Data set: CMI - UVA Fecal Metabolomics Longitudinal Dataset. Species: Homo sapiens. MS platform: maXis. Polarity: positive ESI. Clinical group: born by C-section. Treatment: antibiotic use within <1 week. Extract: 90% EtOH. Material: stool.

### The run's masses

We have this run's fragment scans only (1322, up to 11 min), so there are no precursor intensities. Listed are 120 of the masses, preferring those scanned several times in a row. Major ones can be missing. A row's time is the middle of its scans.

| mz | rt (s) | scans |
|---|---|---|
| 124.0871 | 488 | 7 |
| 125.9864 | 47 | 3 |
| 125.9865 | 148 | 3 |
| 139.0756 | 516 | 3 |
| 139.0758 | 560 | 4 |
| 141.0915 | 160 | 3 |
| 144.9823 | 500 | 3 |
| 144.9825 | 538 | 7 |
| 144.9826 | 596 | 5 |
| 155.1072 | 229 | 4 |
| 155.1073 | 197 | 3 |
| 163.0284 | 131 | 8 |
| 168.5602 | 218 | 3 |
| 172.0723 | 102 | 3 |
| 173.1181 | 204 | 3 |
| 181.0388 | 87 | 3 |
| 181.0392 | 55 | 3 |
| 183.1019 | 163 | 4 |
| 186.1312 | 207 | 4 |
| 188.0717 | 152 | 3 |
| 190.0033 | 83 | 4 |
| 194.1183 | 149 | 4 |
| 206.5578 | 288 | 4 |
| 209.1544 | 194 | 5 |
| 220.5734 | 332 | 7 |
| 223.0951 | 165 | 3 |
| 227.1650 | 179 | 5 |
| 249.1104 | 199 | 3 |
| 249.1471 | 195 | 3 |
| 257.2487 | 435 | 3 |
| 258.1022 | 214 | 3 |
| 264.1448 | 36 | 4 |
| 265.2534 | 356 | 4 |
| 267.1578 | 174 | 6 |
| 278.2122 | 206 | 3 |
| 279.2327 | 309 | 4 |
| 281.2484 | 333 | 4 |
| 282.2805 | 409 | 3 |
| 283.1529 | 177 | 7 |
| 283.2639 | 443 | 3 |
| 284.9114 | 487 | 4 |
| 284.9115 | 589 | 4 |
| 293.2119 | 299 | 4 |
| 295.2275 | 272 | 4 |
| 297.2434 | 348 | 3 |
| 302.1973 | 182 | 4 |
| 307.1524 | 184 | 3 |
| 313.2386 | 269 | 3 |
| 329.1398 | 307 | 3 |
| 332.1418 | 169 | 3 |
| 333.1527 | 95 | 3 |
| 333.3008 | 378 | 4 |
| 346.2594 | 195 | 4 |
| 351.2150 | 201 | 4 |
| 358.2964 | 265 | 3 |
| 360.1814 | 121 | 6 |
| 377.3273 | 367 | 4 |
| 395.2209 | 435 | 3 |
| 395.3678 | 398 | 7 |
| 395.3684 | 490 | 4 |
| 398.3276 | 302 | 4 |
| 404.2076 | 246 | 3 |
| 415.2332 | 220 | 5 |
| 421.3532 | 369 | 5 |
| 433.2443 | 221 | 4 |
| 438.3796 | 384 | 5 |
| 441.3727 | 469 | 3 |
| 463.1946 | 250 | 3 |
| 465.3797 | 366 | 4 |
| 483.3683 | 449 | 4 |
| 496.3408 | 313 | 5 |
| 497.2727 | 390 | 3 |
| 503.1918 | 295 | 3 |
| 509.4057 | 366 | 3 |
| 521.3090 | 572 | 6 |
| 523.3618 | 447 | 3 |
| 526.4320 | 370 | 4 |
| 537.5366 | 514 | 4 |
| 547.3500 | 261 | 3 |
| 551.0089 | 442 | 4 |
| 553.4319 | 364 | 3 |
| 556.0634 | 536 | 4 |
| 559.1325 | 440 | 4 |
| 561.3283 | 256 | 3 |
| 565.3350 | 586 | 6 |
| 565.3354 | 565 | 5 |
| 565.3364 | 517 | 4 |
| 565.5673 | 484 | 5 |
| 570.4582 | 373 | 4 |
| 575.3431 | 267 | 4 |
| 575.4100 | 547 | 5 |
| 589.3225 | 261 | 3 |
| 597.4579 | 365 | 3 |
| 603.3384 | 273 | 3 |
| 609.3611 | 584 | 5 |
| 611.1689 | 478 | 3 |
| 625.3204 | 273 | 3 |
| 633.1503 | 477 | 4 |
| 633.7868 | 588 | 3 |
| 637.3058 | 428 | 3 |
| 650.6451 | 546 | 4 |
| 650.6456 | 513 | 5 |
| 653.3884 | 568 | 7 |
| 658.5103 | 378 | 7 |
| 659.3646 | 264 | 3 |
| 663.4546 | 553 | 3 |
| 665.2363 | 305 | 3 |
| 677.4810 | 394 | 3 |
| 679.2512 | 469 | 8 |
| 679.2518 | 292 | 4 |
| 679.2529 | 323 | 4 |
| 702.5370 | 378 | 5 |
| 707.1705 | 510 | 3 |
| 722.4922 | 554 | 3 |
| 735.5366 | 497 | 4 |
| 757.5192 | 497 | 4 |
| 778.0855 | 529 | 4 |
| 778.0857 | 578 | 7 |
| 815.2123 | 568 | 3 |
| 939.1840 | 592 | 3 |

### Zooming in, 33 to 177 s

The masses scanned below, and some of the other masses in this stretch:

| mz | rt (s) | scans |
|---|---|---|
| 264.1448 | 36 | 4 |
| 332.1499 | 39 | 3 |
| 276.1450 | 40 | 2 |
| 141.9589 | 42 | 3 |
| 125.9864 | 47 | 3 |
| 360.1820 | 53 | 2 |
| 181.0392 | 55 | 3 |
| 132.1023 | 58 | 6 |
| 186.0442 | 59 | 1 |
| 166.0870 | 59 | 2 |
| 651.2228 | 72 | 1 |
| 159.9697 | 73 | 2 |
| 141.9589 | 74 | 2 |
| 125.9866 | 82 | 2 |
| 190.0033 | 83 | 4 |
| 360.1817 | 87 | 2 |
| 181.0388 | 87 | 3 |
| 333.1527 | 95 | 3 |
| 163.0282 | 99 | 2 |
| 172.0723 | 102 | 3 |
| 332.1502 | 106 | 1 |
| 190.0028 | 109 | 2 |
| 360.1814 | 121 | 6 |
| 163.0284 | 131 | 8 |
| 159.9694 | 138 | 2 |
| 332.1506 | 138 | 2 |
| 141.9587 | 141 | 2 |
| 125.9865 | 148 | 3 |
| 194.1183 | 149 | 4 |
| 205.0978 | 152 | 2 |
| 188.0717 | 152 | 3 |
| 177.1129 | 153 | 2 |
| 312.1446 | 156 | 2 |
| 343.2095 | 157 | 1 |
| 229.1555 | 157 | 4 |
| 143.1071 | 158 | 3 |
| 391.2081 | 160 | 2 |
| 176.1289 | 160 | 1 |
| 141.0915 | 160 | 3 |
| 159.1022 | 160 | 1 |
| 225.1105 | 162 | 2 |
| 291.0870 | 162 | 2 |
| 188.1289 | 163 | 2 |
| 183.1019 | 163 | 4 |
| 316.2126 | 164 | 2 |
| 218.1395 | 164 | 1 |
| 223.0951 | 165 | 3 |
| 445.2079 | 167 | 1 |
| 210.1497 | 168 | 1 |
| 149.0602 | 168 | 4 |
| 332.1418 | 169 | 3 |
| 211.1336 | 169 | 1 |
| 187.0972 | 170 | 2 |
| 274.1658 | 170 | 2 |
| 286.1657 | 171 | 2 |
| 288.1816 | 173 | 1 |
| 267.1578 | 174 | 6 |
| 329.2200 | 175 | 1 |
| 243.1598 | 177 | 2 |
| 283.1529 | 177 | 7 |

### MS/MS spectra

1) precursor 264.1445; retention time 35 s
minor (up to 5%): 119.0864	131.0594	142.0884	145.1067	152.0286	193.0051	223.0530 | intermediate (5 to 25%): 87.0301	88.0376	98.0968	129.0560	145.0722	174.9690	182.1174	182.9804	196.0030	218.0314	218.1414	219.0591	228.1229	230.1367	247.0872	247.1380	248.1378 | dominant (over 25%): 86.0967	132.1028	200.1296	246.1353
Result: Likely formula C11H21NO6 ([M+H]+, ion C11H22NO6+). Class: Carboxylic acids and derivatives.
Structure candidates for C11H21NO6 [M+H]+, most likely first: 19% CC(C)CC(NCC(=O)C(O)C(O)CO)C(=O)O; 11% CC(C)CC(NCC1(O)OCC(O)C1O)C(=O)O (in silico); 4% CCC(C)C(NCC(=O)C(O)C(O)CO)C(=O)O; 66% other
Peaks: 86.0967 C5H12N+ loss of C6H10O6; 98.0968 C6H12N+ loss of C5H10O6; 119.0864 C9H11+; 129.0560 C6H9O3+ loss of C5H13NO3; 132.1028 C6H14NO2+ loss of C5H8O4; 182.1174 C10H16NO2+; 200.1296 C10H18NO3+ loss of CH2O2 + H2O; 228.1229 C11H18NO4+ loss of 2 H2O; 246.1353 C11H20NO5+ loss of H2O

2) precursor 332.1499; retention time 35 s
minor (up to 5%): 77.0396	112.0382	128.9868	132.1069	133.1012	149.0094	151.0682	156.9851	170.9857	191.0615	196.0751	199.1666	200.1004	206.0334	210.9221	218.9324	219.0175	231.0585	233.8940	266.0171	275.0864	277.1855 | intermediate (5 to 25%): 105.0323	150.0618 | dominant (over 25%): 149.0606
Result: Composition C18H22NO5+; not identified further. This ion alone may not settle the call.
Peaks: 149.0606 C9H9O2+ loss of C9H13NO3

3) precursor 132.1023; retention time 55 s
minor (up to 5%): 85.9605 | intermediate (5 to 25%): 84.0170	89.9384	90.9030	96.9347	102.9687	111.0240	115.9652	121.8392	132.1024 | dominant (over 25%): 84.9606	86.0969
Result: Likely formula C6H13NO2 ([M+H]+, ion C6H14NO2+). Class: Carboxylic acids and derivatives.
Structure candidates for C6H13NO2 [M+H]+, most likely first: 20% Isoleucine, CCC(C)C(N)C(=O)O; 5% Leucine, CC(C)CC(N)C(=O)O; 75% other
Peaks: 86.0969 C5H12N+ loss of CH2O2; 132.1024 C6H14NO2+ precursor

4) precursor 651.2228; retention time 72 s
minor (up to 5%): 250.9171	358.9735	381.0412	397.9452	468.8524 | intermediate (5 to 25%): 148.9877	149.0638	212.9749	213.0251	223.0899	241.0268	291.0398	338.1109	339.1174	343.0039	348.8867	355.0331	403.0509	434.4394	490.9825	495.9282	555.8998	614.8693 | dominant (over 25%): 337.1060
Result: Best ion formula, uncertain: C36H36NaO10+. A better scan would help confirm this.
Peaks: 213.0251 C5H9O9+

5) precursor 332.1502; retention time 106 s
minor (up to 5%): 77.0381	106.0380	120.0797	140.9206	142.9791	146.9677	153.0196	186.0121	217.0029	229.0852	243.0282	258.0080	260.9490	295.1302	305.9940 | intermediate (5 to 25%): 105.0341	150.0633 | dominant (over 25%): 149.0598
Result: [M+NH4]+ of C18H18O5: Diethylene glycol dibenzoate, O=C(OCCOCCOC(=O)c1ccccc1)c1ccccc1. Class: Benzene and substituted derivatives.
Structure candidates for C18H18O5 [M+NH4]+, most likely first: 96% Diethylene glycol dibenzoate, O=C(OCCOCCOC(=O)c1ccccc1)c1ccccc1; 4% other
Peaks: 77.0381 C6H5+ phenyl; 105.0341 C7H5O+ benzoyl; 149.0598 C9H9O2+ loss of C9H13NO3

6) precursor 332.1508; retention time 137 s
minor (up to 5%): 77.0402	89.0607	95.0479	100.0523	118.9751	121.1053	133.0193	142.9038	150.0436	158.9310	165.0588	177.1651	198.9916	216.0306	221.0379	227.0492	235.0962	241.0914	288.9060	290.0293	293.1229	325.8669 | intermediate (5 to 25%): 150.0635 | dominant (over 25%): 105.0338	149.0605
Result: [M+NH4]+ of C18H18O5: Diethylene glycol dibenzoate, O=C(OCCOCCOC(=O)c1ccccc1)c1ccccc1. Class: Benzene and substituted derivatives.
Structure candidates for C18H18O5 [M+NH4]+, most likely first: 95% Diethylene glycol dibenzoate, O=C(OCCOCCOC(=O)c1ccccc1)c1ccccc1; 5% other
Peaks: 105.0338 C7H5O+ benzoyl; 149.0605 C9H9O2+ loss of C9H13NO3

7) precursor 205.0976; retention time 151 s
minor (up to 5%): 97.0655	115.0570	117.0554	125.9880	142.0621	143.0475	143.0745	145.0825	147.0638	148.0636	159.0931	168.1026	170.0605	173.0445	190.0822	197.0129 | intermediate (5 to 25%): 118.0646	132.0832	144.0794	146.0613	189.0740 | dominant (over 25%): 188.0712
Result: [M+H]+ of Tryptophan (C11H12N2O2); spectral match. NC(Cc1c[nH]c2ccccc12)C(=O)O The isomer O=C(O)CNCc1c[nH]c2ccccc12 fits about as well. (Organoheterocyclic compounds > Indoles and derivatives).
Peaks: 118.0646 C8H8N+ loss of C3H5NO2; 146.0613 C9H8NO+ loss of C2H5NO; 159.0931 C10H11N2+ loss of CH2O2; 170.0605 C11H8NO+ loss of H2O + NH3; 188.0712 C11H10NO2+ loss of NH3

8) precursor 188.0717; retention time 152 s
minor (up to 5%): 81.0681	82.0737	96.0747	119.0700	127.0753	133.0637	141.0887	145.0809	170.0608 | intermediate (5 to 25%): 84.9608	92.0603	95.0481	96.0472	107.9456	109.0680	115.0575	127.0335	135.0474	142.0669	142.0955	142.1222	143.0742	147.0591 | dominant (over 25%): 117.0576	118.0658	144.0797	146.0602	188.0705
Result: Elutes with scan 7, and together they fit one molecule, C11H12N2O2, as [M+H]+ there and [M+H-NH3]+ here. The ion is then C11H10NO2+.
Peaks: 117.0576 C8H7N+•; 118.0658 C8H8N+ loss of C3H2O2; 143.0742 C10H9N+•; 146.0602 C9H8NO+ loss of C2H2O; 170.0608 C11H8NO+ loss of H2O; 188.0705 C11H10NO2+ precursor

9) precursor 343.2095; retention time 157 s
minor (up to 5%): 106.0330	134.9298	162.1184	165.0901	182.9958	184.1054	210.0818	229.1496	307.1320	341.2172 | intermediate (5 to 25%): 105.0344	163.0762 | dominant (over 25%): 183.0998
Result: Composition C16H32NaO6+; not identified further.
Peaks: 105.0344 C7H5O+; 163.0762 C10H11O2+; 183.0998 C8H16NaO3+ loss of C8H16O3

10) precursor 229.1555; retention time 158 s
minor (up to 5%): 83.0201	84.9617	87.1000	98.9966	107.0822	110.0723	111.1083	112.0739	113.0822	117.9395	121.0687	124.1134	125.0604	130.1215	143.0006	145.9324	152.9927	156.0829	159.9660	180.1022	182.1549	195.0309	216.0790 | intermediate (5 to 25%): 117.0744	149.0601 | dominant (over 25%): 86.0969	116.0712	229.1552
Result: Likely formula C11H20N2O3 ([M+H]+, ion C11H21N2O3+). Class: Carboxylic acids and derivatives.
Structure candidates for C11H20N2O3 [M+H]+, most likely first: 19% H-Ile-Pro-OH, CCC(C)C(N)C(=O)N1CCCC1C(=O)O; 14% Leucylproline, CC(C)CC(N)C(=O)N1CCCC1C(=O)O; 67% other
Peaks: 86.0969 C5H12N+ loss of C6H9NO3; 116.0712 C5H10NO2+ loss of C6H11NO; 229.1552 C11H21N2O3+ precursor

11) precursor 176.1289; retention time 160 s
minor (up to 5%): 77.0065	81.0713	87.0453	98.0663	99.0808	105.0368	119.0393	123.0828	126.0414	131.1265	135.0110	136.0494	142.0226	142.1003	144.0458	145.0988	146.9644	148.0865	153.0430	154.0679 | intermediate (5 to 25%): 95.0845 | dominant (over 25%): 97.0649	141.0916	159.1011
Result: Likely formula C8H14O3 ([M+NH4]+, ion C8H18NO3+).
Peaks: 97.0649 C6H9O+; 99.0808 C6H11O+ loss of C2H7NO2; 141.0916 C8H13O2+ loss of H2O + NH3; 159.1011 C8H15O3+ loss of NH3

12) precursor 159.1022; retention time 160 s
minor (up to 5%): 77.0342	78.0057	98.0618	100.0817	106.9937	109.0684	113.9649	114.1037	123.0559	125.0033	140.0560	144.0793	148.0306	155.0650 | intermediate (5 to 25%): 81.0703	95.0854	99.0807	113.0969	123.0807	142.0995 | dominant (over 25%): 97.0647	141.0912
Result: Comes out with scan 11, and together they fit one molecule, C8H14O3, as [M+NH4]+ there and [M+H]+ here. The ion is then C8H15O3+.
Peaks: 81.0703 C6H9+ loss of C2H6O3; 95.0854 C7H11+ loss of CH2O2 + H2O; 97.0647 C6H9O+ loss of C2H6O2; 99.0807 C6H11O+ loss of C2H4O2; 113.0969 C7H13O+ loss of CH2O2; 123.0807 C8H11O+ loss of 2 H2O; 141.0912 C8H13O2+ loss of H2O

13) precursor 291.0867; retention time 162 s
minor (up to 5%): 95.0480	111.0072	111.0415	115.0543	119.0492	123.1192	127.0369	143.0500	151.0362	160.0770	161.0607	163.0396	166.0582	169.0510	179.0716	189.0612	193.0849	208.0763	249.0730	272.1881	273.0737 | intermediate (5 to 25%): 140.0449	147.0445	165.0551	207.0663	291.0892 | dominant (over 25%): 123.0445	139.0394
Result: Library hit: epicatechin; C15H14O6; [M+H]+; Oc1cc(O)c2c(c1)OC(c1ccc(O)c(O)c1)C(O)C2. Ambiguous: 3`,4,4`,5,7-Pentahydroxyflavan (Oc1cc(O)c2c(c1)OC(c1ccc(O)c(O)c1)CC2O) fits too. Belongs to Phenylpropanoids and polyketides > Flavonoids.
Peaks: 119.0492 C8H7O+ loss of C7H8O5; 123.0445 C7H7O2+ loss of C8H8O4; 139.0394 C7H7O3+ loss of C8H8O3; 147.0445 C9H7O2+ loss of C6H8O4; 161.0607 C10H9O2+ loss of C5H6O4; 163.0396 C9H7O3+ loss of C6H8O3; 165.0551 C9H9O3+ loss of C6H6O3; 169.0510 C8H9O4+ loss of C7H6O2; 179.0716 C10H11O3+ loss of C5H4O3; 207.0663 C11H11O4+ loss of C4H4O2; 291.0892 C15H15O6+ precursor

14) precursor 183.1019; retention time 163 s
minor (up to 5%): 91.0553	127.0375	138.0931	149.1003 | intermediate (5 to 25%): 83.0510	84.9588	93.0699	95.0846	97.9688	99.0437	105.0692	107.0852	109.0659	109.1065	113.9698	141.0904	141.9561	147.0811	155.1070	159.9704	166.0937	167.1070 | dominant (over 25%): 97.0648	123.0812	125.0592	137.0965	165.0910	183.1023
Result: Composition C10H15O3+; not identified further.
Peaks: 91.0553 C7H7+ loss of C3H8O3; 93.0699 C7H9+ loss of C3H6O3; 97.0648 C6H9O+ loss of C4H6O2; 99.0437 C5H7O2+ loss of C5H8O; 105.0692 C8H9+ loss of C2H6O3; 107.0852 C8H11+ loss of C2H4O3; 109.0659 C7H9O+ loss of C3H6O2; 123.0812 C8H11O+ loss of C2H4O2; 125.0592 C7H9O2+ loss of C3H6O; 137.0965 C9H13O+ loss of CH2O2; 141.0904 C8H13O2+ loss of C2H2O; 147.0811 C10H11O+ loss of 2 H2O; 155.1070 C9H15O2+ loss of CO; 165.0910 C10H13O2+ loss of H2O; 183.1023 C10H15O3+ precursor

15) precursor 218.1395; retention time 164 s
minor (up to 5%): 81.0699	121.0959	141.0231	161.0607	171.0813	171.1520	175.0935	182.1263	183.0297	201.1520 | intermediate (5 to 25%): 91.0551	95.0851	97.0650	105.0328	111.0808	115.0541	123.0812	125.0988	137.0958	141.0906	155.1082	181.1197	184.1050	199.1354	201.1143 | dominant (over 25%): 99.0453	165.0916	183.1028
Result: Likely formula C10H16O4 ([M+NH4]+, ion C10H20NO4+).
Structure candidates for C10H16O4 [M+NH4]+, most likely first: 17% 6,9-dioxo-decanoic acid, CC(=O)CCC(=O)CCCCC(=O)O; 83% other
Peaks: 81.0699 C6H9+ loss of C4H11NO4; 91.0551 C7H7+; 95.0851 C7H11+ loss of C3H9NO4; 97.0650 C6H9O+ loss of C4H11NO3; 99.0453 C5H7O2+ loss of C5H13NO2; 105.0328 C7H5O+; 111.0808 C7H11O+ loss of C3H9NO3; 115.0541 C9H7+; 123.0812 C8H11O+; 137.0958 C9H13O+; 141.0906 C8H13O2+ loss of C2H7NO2; 155.1082 C9H15O2+ loss of CH5NO2; 165.0916 C10H13O2+ loss of 2 H2O + NH3; 183.1028 C10H15O3+ loss of H2O + NH3

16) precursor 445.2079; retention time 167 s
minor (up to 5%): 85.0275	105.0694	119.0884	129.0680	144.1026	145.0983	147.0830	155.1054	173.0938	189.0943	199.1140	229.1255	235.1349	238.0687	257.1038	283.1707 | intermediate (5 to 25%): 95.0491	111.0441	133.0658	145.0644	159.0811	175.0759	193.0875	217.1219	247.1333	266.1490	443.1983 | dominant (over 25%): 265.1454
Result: C21H32O10, [M+H]+: CC(C=CC1(O)C2(C)COC1(C)CC(OC1OC(CO)C(O)C(O)C1O)C2)=CC(=O)O or an isomer (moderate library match). (Lipids and lipid-like molecules > Prenol lipids).
Peaks: 95.0491 C6H7O+; 105.0694 C8H9+; 111.0441 C6H7O2+; 133.0658 C9H9O+; 145.0644 C10H9O+; 159.0811 C11H11O+; 175.0759 C11H11O2+; 193.0875 C11H13O3+; 217.1219 C14H17O2+; 247.1333 C15H19O3+ loss of C6H14O7; 265.1454 C15H21O4+ loss of C6H12O6

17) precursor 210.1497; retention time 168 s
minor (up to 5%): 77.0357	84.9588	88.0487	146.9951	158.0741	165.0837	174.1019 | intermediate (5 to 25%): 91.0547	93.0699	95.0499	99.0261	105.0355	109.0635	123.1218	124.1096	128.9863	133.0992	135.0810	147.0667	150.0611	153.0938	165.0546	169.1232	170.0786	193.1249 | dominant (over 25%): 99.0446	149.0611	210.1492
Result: Best ion formula, uncertain: C12H20NO2+.

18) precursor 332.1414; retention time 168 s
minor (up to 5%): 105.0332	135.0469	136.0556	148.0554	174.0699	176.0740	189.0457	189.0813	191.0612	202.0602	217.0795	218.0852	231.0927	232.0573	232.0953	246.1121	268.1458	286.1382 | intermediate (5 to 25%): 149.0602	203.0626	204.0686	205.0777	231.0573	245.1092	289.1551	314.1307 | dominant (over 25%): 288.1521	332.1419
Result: Likely formula C17H18FN3O3 ([M+H]+, ion C17H19FN3O3+). Class: Quinolines and derivatives.
Peaks: 149.0602 C9H9O2+ loss of C8H10FN3O; 189.0457 C10H6FN2O+ loss of C7H13NO2; 191.0612 C10H8FN2O+ loss of C7H11NO2; 203.0626 C11H8FN2O+ loss of C6H11NO2; 204.0686 C14H8N2+•; 231.0573 C12H8FN2O2+ loss of C5H11NO; 288.1521 C16H19FN3O+ loss of CO2; 314.1307 C17H17FN3O2+ loss of H2O; 332.1419 C17H19FN3O3+ precursor

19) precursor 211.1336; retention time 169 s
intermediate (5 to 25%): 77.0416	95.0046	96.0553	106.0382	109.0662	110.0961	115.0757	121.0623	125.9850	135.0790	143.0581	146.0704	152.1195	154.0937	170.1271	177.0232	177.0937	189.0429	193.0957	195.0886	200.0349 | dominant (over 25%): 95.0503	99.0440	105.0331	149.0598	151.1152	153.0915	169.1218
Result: Likely formula C12H18O3 ([M+H]+, ion C12H19O3+).
Peaks: 95.0503 C6H7O+ loss of C6H12O2; 99.0440 C5H7O2+ loss of C7H12O; 105.0331 C7H5O+; 115.0757 C6H11O2+ loss of C6H8O; 149.0598 C9H9O2+; 153.0915 C9H13O2+ loss of C3H6O; 169.1218 C10H17O2+ loss of C2H2O

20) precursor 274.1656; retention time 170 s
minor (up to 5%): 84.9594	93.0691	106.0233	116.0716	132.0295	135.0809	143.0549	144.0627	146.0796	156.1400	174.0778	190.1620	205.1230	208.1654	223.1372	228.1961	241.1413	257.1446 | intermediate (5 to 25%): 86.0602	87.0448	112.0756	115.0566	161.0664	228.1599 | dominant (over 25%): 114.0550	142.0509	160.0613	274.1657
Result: Likely formula C13H23NO5 ([M+H]+, ion C13H24NO5+). Class: Carboxylic acids and derivatives.
Structure candidates for C13H23NO5 [M+H]+, most likely first: 21% CCCCCC(=O)CC(NCCCC(=O)O)C(=O)O (in silico); 79% other
Peaks: 86.0602 C4H8NO+ loss of C9H16O4; 87.0448 C4H7O2+ loss of C9H17NO3; 112.0756 C6H10NO+ loss of C7H14O4; 114.0550 C5H8NO2+ loss of C8H16O3; 142.0509 C6H8NO3+ loss of C7H16O2; 160.0613 C6H10NO4+ loss of C7H14O; 228.1599 C12H22NO3+ loss of CH2O2; 274.1657 C13H24NO5+ precursor

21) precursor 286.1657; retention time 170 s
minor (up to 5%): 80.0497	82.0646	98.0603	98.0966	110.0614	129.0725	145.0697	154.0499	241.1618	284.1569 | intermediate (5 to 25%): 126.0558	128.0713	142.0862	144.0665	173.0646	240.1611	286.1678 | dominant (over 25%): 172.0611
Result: Likely formula C14H23NO5 ([M+H]+, ion C14H24NO5+). Class: Carboxylic acids and derivatives.
Peaks: 126.0558 C6H8NO2+ loss of C8H16O3; 128.0713 C6H10NO2+ loss of C8H14O3; 142.0862 C7H12NO2+ loss of C7H12O3; 144.0665 C6H10NO3+ loss of C8H14O2; 172.0611 C7H10NO4+ loss of C7H14O; 240.1611 C13H22NO3+ loss of CH2O2; 286.1678 C14H24NO5+ precursor

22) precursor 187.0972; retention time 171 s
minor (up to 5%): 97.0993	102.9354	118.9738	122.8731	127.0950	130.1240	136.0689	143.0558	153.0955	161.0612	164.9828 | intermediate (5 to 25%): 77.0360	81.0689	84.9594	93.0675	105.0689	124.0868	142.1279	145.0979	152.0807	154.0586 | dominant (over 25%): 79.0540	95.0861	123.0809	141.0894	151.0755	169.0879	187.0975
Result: Likely formula C9H14O4 ([M+H]+, ion C9H15O4+).
Structure candidates for C9H14O4 [M+H]+, most likely first: 6% 3-(7-oxooxepan-2-yl)propanoic acid, O=C(O)CCC1CCCCC(=O)O1; 94% other
Peaks: 79.0540 C6H7+ loss of C3H8O4; 95.0861 C7H11+ loss of C2H4O4; 123.0809 C8H11O+ loss of CH2O2 + H2O; 151.0755 C9H11O2+ loss of 2 H2O; 187.0975 C9H15O4+ precursor

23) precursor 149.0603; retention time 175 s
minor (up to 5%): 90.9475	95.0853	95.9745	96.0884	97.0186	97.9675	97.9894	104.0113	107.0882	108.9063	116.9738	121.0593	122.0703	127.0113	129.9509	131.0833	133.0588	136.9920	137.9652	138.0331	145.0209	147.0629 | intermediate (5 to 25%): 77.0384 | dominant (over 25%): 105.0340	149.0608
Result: Likely formula C9H8O2 ([M+H]+, ion C9H9O2+).
Structure candidates for C9H8O2 [M+H]+, most likely first: 19% Cinnamic acid, O=C(O)C=Cc1ccccc1; 19% Vinyl benzoate, C=COC(=O)c1ccccc1; 62% other
Peaks: 77.0384 C6H5+ loss of C3H4O2; 105.0340 C7H5O+ loss of C2H4O; 149.0608 C9H9O2+ precursor

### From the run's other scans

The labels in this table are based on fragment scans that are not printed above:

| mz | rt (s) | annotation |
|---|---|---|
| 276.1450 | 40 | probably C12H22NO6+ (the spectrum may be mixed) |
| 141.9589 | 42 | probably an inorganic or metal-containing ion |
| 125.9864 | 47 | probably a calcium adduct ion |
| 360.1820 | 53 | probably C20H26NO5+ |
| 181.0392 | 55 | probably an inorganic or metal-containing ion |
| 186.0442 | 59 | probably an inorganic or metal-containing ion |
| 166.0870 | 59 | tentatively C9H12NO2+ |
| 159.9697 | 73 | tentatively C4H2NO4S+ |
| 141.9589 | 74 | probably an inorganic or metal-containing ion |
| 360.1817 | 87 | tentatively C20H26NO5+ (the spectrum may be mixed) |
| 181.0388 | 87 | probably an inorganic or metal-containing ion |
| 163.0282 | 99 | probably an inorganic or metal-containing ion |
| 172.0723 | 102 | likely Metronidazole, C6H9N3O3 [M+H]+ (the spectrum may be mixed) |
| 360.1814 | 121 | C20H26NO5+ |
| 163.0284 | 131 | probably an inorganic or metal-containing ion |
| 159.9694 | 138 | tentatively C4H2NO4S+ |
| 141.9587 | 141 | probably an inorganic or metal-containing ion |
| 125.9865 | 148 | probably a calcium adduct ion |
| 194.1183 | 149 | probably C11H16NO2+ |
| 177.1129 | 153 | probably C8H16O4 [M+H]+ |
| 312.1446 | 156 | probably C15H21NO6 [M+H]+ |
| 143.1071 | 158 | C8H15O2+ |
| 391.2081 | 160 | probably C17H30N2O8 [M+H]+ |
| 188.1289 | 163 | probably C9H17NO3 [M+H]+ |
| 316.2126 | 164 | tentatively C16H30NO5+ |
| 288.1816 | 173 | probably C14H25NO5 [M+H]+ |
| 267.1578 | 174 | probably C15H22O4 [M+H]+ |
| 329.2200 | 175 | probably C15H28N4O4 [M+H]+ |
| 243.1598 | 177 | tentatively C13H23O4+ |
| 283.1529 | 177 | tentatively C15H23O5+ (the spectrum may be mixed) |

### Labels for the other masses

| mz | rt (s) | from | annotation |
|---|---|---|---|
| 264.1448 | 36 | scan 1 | probably C11H21NO6 [M+H]+ |
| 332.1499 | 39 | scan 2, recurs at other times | probably C18H22NO5+ (perhaps background, or a peak's tail) |
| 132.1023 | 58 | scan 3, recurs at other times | probably C6H13NO2 [M+H]+ (perhaps background, or a peak's tail) |
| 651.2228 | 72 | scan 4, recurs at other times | tentatively C36H36NaO10+ (perhaps background, or a peak's tail) |
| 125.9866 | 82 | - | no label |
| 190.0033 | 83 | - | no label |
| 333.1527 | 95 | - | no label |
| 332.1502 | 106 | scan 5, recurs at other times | Diethylene glycol dibenzoate, C18H18O5 [M+NH4]+, usually a lab contaminant (perhaps background, or a peak's tail) |
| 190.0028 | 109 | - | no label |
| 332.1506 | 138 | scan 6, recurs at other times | Diethylene glycol dibenzoate, C18H18O5 [M+NH4]+, usually a lab contaminant (perhaps background, or a peak's tail) |
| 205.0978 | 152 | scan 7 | putatively Tryptophan or an isomer, C11H12N2O2 [M+H]+ |
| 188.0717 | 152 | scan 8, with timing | probably [M+H-NH3]+ of the molecule that gives 205.0978 (putatively Tryptophan or an isomer) |
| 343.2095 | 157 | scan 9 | C16H32NaO6+ |
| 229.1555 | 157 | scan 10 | probably C11H20N2O3 [M+H]+ |
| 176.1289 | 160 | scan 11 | probably C8H14O3 [M+NH4]+ |
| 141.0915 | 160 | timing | probably [M+H-H2O]+ of the molecule that gives 176.1289 (C8H14O3) |
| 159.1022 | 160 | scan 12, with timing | probably [M+H]+ of the molecule that gives 176.1289 (C8H14O3) |
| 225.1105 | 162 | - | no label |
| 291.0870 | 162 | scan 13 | putatively epicatechin or an isomer, C15H14O6 [M+H]+ |
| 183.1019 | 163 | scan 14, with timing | probably [M+H-H2O]+ of the molecule that gives 218.1395 (C10H16O4) |
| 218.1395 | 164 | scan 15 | probably C10H16O4 [M+NH4]+ |
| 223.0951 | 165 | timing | probably [M+Na]+ of the molecule that gives 218.1395 (C10H16O4) |
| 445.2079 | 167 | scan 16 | tentatively CC(C=CC1(O)C2(C)COC1(C)CC(OC1OC(CO)C(O)C(O)C1O)C2)=CC(=O)O or an isomer, C21H32O10 [M+H]+ |
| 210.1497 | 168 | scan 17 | tentatively C12H20NO2+ |
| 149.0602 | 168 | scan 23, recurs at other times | probably C9H8O2 [M+H]+ (perhaps background, or a peak's tail) |
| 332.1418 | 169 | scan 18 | probably C17H18FN3O3 [M+H]+ |
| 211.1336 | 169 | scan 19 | probably C12H18O3 [M+H]+ |
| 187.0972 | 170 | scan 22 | probably C9H14O4 [M+H]+ |
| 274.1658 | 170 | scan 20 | probably C13H23NO5 [M+H]+ |
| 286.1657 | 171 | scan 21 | probably C14H23NO5 [M+H]+ |

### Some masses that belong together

- At 152 s, 2 masses probably come from one molecule, putatively Tryptophan or an isomer (C11H12N2O2): 205.0978 [M+H]+ and 188.0717 [M+H-NH3]+.
- At 160 s, 3 masses probably come from one molecule, C8H14O3: 176.1289 [M+NH4]+, 159.1022 [M+H]+ and 141.0915 [M+H-H2O]+.
- At 164 s, 3 masses probably come from one molecule, C10H16O4: 218.1395 [M+NH4]+, 223.0951 [M+Na]+ and 183.1019 [M+H-H2O]+.